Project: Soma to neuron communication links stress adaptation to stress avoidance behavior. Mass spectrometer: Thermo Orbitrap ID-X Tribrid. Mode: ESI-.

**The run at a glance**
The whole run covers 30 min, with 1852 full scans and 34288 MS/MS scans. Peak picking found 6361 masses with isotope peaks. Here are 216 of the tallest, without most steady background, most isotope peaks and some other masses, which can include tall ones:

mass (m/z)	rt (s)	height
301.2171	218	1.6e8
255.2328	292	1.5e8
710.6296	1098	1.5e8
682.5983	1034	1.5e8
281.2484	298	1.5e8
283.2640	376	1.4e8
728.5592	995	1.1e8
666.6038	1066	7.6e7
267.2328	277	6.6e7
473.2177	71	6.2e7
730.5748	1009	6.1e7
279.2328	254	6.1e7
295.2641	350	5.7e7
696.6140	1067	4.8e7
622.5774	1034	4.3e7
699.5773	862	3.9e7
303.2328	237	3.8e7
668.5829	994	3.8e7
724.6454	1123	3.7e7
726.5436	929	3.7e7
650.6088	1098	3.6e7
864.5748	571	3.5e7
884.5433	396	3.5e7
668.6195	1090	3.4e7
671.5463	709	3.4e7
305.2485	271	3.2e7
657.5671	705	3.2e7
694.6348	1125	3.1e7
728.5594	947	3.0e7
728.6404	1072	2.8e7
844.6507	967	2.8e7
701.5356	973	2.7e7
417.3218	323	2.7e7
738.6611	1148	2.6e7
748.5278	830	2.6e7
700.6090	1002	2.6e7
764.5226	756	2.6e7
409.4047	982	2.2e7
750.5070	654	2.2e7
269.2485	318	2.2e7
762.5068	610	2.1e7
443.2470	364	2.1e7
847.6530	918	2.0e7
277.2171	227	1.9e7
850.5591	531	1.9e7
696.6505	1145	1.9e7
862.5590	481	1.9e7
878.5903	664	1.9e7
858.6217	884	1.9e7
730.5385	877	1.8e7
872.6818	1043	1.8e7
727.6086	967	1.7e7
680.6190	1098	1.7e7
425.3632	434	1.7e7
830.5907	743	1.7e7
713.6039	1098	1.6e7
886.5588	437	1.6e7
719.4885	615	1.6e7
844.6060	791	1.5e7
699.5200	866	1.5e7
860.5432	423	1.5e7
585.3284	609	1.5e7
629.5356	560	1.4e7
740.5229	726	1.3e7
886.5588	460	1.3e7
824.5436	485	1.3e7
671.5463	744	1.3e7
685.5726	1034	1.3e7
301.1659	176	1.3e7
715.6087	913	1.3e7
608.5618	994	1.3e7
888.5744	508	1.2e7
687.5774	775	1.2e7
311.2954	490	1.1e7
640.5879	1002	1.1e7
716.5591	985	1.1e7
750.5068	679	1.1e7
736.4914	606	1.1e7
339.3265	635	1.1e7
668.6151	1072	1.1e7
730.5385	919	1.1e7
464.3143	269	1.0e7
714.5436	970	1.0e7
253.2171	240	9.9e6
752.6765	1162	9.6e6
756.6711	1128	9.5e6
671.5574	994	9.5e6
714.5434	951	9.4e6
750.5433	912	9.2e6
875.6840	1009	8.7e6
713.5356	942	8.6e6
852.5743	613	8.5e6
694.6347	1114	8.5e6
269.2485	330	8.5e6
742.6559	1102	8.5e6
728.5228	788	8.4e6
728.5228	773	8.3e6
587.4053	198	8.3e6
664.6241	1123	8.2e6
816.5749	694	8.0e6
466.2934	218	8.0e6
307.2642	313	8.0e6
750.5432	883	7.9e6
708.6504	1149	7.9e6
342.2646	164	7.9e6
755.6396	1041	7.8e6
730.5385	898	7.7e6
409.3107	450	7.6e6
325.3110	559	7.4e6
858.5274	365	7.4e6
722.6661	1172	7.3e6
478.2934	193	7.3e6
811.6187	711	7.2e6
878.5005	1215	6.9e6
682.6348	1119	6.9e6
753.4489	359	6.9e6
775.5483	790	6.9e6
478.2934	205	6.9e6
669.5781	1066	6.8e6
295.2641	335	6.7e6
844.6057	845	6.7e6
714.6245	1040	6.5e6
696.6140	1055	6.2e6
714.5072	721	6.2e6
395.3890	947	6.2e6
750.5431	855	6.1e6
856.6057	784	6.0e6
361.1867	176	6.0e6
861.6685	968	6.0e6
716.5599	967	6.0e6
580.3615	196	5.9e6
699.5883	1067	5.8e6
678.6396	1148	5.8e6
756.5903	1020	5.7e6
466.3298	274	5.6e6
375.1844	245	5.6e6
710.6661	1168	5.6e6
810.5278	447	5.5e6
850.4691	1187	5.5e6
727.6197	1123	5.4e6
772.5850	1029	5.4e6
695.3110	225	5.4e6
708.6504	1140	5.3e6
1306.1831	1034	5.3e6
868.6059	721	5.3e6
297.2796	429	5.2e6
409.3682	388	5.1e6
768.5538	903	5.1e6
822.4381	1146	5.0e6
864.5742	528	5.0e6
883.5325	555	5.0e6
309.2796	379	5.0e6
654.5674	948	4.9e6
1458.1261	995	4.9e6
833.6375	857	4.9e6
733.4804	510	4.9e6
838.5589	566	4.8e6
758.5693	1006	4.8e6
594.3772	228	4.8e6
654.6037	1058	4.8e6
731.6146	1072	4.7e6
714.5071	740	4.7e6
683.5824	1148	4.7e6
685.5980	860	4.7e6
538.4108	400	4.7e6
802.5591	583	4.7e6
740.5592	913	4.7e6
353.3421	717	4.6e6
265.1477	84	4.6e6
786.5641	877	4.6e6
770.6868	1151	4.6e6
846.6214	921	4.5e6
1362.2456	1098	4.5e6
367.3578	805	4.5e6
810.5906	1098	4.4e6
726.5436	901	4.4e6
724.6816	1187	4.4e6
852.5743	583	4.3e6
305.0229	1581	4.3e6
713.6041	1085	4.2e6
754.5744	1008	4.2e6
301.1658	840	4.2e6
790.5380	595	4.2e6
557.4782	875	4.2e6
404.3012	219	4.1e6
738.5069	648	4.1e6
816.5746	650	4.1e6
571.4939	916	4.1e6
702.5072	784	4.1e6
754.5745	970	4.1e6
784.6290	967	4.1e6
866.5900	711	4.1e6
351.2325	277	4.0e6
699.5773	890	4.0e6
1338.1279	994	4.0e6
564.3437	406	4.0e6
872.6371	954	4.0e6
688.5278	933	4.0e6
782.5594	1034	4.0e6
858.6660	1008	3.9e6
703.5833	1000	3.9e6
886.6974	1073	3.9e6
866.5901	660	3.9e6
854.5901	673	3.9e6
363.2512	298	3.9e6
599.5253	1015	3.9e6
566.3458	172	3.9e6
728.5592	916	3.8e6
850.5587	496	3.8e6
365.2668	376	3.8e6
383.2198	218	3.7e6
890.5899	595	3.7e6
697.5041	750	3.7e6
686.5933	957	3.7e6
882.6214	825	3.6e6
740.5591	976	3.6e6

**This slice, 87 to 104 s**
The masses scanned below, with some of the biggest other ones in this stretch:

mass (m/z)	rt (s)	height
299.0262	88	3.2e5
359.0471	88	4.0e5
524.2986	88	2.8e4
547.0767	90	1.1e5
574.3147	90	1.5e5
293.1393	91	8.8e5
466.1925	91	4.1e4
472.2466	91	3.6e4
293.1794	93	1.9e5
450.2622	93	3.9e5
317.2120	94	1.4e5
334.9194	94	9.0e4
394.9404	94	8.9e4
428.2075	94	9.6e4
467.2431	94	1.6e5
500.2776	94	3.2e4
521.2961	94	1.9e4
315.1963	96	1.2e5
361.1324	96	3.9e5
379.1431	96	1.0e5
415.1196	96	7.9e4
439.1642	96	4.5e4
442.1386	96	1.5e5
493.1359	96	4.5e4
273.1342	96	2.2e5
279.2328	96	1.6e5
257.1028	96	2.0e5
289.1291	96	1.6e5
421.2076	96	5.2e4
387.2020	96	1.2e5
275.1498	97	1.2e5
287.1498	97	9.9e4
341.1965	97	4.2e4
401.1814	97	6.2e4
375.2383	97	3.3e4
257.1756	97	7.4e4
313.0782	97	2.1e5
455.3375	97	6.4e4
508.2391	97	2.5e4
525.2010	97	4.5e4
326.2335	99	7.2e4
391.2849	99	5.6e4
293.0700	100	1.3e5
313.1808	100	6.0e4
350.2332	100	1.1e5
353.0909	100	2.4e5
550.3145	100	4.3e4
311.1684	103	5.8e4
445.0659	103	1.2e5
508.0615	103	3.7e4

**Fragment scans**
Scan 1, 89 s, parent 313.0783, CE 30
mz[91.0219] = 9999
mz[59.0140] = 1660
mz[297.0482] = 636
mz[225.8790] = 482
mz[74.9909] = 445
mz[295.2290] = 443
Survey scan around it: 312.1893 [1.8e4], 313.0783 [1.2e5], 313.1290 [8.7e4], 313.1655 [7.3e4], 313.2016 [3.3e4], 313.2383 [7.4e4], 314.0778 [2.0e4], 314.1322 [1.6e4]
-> Formula candidates: C11H21O6S2-, score 0.32. The spectrum may be mixed.

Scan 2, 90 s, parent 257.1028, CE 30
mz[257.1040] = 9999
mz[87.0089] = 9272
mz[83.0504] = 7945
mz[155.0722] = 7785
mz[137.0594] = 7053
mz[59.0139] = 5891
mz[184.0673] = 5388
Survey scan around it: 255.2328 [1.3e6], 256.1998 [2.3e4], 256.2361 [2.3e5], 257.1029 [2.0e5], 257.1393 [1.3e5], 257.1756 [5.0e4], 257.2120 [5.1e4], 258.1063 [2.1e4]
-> Ion formula C12H17O6-; adduct and structure open. (p = 0.99).
Peaks:
59.0139 C2H3O2-
83.0504 C5H7O-
87.0089 C3H3O3-
155.0722 C8H11O3-
257.1040 precursor

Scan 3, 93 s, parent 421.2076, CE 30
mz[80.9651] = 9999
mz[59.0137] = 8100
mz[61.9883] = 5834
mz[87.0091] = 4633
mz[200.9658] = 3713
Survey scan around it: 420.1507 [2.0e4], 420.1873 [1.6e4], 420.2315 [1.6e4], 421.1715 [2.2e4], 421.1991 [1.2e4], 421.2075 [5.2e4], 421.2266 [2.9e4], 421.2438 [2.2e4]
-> Ion formula probably C19H33O10-. Another ion of the same compound would help confirm this. The spectrum may be mixed.

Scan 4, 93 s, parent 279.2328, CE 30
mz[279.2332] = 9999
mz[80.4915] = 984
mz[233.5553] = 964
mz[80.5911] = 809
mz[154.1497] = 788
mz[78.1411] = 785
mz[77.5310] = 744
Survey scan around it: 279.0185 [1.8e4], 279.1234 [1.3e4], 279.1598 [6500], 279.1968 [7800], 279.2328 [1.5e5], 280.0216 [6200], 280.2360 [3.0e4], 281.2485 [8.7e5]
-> Ion formula C18H31O2-; adduct and structure open. A better scan would help confirm this.

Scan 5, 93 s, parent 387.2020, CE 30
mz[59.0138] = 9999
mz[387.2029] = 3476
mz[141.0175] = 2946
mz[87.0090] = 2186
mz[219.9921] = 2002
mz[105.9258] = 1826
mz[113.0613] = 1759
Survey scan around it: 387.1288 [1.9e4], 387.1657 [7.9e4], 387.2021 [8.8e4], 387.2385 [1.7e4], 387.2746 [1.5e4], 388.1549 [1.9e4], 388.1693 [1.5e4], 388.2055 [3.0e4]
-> Ion formula probably C19H31O8-. (p = 0.57) The spectrum may be mixed.
Peaks:
59.0138 C2H3O2-
87.0090 C3H3O3-
113.0613 C6H9O2-
387.2029 precursor

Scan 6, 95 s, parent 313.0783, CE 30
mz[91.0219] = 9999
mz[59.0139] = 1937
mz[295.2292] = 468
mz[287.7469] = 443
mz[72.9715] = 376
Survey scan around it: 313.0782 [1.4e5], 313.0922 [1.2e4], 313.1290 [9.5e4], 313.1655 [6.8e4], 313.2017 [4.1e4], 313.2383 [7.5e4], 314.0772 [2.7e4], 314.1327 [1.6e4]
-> Formula candidates: C11H21O6S2-, score 0.56. The first would be C11H22O6S2 as [M-H]-. If C11H21O6S2-: fragments: 91.0219 C3H7OS-, 59.0139 C2H3O2-. The spectrum may be mixed.

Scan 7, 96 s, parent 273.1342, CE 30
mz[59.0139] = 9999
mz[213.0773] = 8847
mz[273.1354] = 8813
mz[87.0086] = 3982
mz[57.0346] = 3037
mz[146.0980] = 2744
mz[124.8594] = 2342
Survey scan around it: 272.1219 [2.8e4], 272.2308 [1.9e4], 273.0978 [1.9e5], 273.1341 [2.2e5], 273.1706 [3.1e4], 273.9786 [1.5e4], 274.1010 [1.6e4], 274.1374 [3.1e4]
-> Ion formula C13H21O6-; adduct and structure open. (p = 1.00).
Peaks:
57.0346 C3H5O-
59.0139 C2H3O2-
87.0086 C3H3O3-
213.0773 C10H13O5- (loss of C3H8O)
273.1354 precursor

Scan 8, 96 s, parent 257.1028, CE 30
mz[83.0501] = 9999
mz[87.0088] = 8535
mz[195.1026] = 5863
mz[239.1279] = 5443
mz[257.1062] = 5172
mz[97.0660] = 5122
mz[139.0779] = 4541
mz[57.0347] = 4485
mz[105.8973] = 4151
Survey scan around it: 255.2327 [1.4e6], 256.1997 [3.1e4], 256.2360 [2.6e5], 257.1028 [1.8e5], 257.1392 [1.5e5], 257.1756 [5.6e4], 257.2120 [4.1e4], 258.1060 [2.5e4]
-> Ion formula probably C12H17O6-. (p = 0.65) The spectrum may be mixed.
Candidates for C12H18O6 [M-H]-, with the chance of each:
6,7-dioxododecanedioic acid, O=C(O)CCCCC(=O)C(=O)CCCCC(=O)O 0.16
none of these 0.84
Peaks:
57.0347 C3H5O-
83.0501 C5H7O-
87.0088 C3H3O3-
97.0660 C6H9O-
195.1026 C11H15O3- (loss of CH2O3)

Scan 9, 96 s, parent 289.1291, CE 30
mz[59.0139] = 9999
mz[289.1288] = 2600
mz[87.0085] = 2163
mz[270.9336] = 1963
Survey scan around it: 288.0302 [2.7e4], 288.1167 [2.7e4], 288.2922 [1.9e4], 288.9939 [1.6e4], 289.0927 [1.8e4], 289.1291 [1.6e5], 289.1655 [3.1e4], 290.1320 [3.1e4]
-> Ion formula C13H21O7-; adduct and structure open. A better scan would help confirm this. (p = 0.94).
Peaks:
59.0139 C2H3O2-
87.0085 C3H3O3-
289.1288 precursor

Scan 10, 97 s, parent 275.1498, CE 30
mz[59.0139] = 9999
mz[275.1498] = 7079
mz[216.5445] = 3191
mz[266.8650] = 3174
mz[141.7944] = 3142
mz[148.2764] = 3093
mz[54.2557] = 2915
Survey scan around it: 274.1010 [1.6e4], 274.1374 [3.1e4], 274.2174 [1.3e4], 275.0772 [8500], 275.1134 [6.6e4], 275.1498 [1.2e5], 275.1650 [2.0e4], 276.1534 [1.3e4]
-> Ion formula C13H23O6-; adduct and structure open. A better scan would help confirm this.

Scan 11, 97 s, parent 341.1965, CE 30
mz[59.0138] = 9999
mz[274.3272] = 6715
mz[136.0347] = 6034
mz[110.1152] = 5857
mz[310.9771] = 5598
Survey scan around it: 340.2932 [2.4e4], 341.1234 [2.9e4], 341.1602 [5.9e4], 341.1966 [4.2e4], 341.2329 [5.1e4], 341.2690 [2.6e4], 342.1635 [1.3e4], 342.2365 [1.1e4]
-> Ion formula probably C18H29O6-. The spectrum may be mixed.

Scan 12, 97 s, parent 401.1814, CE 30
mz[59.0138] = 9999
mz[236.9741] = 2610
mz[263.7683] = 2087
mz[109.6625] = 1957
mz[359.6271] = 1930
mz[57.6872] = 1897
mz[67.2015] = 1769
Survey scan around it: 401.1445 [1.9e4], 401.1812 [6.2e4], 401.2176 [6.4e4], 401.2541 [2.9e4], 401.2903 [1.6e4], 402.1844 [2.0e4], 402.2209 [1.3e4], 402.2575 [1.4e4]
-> Ion formula probably C19H29O9-. A better scan would help confirm this. Some main peaks are unassigned, so the spectrum may be mixed. The spectrum may be mixed.

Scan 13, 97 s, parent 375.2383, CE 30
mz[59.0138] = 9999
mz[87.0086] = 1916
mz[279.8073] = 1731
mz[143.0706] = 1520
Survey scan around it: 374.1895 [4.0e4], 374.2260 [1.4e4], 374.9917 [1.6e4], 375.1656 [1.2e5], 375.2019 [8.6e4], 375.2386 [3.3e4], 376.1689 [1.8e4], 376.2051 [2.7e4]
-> Ion formula probably C19H35O7-. (p = 0.85) The spectrum may be mixed.
Peaks:
59.0138 C2H3O2-
87.0086 C3H3O3-
143.0706 C7H11O3-

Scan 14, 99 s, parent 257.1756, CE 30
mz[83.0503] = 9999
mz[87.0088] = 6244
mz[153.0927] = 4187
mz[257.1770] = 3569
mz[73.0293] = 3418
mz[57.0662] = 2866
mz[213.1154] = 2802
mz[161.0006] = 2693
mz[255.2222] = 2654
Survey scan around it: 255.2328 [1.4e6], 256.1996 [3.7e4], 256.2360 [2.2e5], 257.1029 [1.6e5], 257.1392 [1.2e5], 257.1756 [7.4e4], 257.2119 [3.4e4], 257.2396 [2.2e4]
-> Ion formula C14H25O4-; adduct and structure open. (p = 0.99).
Peaks:
73.0293 C3H5O2-
83.0503 C5H7O-
87.0088 C3H3O3-
153.0927 C9H13O2-
257.1770 precursor

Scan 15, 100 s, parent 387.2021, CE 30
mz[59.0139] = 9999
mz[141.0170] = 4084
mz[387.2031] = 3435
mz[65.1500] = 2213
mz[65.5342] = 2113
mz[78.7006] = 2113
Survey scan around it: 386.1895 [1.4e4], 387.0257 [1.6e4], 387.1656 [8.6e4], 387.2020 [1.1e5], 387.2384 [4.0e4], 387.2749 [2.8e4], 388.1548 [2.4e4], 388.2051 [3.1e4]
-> Ion formula C19H31O8-; adduct and structure open. A better scan would help confirm this. The spectrum may be mixed.

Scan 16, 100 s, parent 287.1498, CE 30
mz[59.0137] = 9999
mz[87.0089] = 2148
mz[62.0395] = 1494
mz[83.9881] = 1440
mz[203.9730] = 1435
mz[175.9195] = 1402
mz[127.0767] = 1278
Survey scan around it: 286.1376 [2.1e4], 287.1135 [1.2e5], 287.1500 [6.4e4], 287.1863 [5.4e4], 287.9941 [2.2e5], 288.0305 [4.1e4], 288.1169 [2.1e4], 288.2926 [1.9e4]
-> Ion formula C14H23O6-; adduct and structure open. A better scan would help confirm this. (p = 0.96) The spectrum may be mixed.
Peaks:
59.0137 C2H3O2-
87.0089 C3H3O3-
127.0767 C7H11O2-

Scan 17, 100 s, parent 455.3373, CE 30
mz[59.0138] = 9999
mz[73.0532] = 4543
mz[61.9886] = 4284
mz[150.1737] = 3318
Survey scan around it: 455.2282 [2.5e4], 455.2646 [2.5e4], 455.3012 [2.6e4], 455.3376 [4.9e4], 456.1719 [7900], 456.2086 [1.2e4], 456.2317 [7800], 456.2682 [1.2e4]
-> Ion formula probably C26H47O6-. A better scan would help confirm this. Some main peaks are unassigned, so the spectrum may be mixed. The spectrum may be mixed.

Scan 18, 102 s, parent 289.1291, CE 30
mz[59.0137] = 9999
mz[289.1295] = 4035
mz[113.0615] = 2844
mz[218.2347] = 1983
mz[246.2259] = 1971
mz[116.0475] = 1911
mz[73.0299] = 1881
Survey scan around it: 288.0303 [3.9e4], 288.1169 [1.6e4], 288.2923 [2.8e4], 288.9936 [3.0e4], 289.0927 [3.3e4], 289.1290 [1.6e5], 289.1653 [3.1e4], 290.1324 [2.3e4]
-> Ion formula C13H21O7-; adduct and structure open. (p = 0.97).
Peaks:
59.0137 C2H3O2-
73.0299 C3H5O2-
113.0615 C6H9O2-
289.1295 precursor

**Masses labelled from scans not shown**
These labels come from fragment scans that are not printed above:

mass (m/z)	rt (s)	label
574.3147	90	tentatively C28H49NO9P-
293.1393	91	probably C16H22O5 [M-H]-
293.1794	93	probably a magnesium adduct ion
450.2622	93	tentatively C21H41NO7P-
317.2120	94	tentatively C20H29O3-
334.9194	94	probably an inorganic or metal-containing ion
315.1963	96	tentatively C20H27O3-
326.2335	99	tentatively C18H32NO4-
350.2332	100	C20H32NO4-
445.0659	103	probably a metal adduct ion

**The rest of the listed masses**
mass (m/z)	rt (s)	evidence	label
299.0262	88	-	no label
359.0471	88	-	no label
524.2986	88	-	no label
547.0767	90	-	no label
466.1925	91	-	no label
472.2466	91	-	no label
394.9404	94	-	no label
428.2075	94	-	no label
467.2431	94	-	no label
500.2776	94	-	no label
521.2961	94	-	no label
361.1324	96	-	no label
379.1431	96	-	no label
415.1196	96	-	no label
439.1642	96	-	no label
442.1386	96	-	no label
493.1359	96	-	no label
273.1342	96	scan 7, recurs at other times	C13H21O6- (perhaps background, or a peak's tail)
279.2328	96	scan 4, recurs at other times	probably C18H31O2- (perhaps background, or a peak's tail)
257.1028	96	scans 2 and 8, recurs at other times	C12H17O6- (perhaps background, or a peak's tail)
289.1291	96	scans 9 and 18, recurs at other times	probably C13H21O7- (perhaps background, or a peak's tail)
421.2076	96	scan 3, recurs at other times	tentatively C19H33O10- (the spectrum may be mixed) (perhaps background, or a peak's tail)
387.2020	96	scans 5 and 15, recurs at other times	tentatively C19H31O8- (the spectrum may be mixed) (perhaps background, or a peak's tail)
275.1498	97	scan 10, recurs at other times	probably C13H23O6- (perhaps background, or a peak's tail)
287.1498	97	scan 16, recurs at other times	probably C14H23O6- (the spectrum may be mixed) (perhaps background, or a peak's tail)
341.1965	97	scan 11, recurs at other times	tentatively C18H29O6- (the spectrum may be mixed) (perhaps background, or a peak's tail)
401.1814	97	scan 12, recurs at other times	tentatively C19H29O9- (the spectrum may be mixed) (perhaps background, or a peak's tail)
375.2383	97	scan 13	tentatively C19H35O7- (the spectrum may be mixed)
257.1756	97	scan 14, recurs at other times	C14H25O4- (perhaps background, or a peak's tail)
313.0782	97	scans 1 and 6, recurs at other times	no label (perhaps background, or a peak's tail)
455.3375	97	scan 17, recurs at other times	tentatively C26H47O6- (the spectrum may be mixed) (perhaps background, or a peak's tail)
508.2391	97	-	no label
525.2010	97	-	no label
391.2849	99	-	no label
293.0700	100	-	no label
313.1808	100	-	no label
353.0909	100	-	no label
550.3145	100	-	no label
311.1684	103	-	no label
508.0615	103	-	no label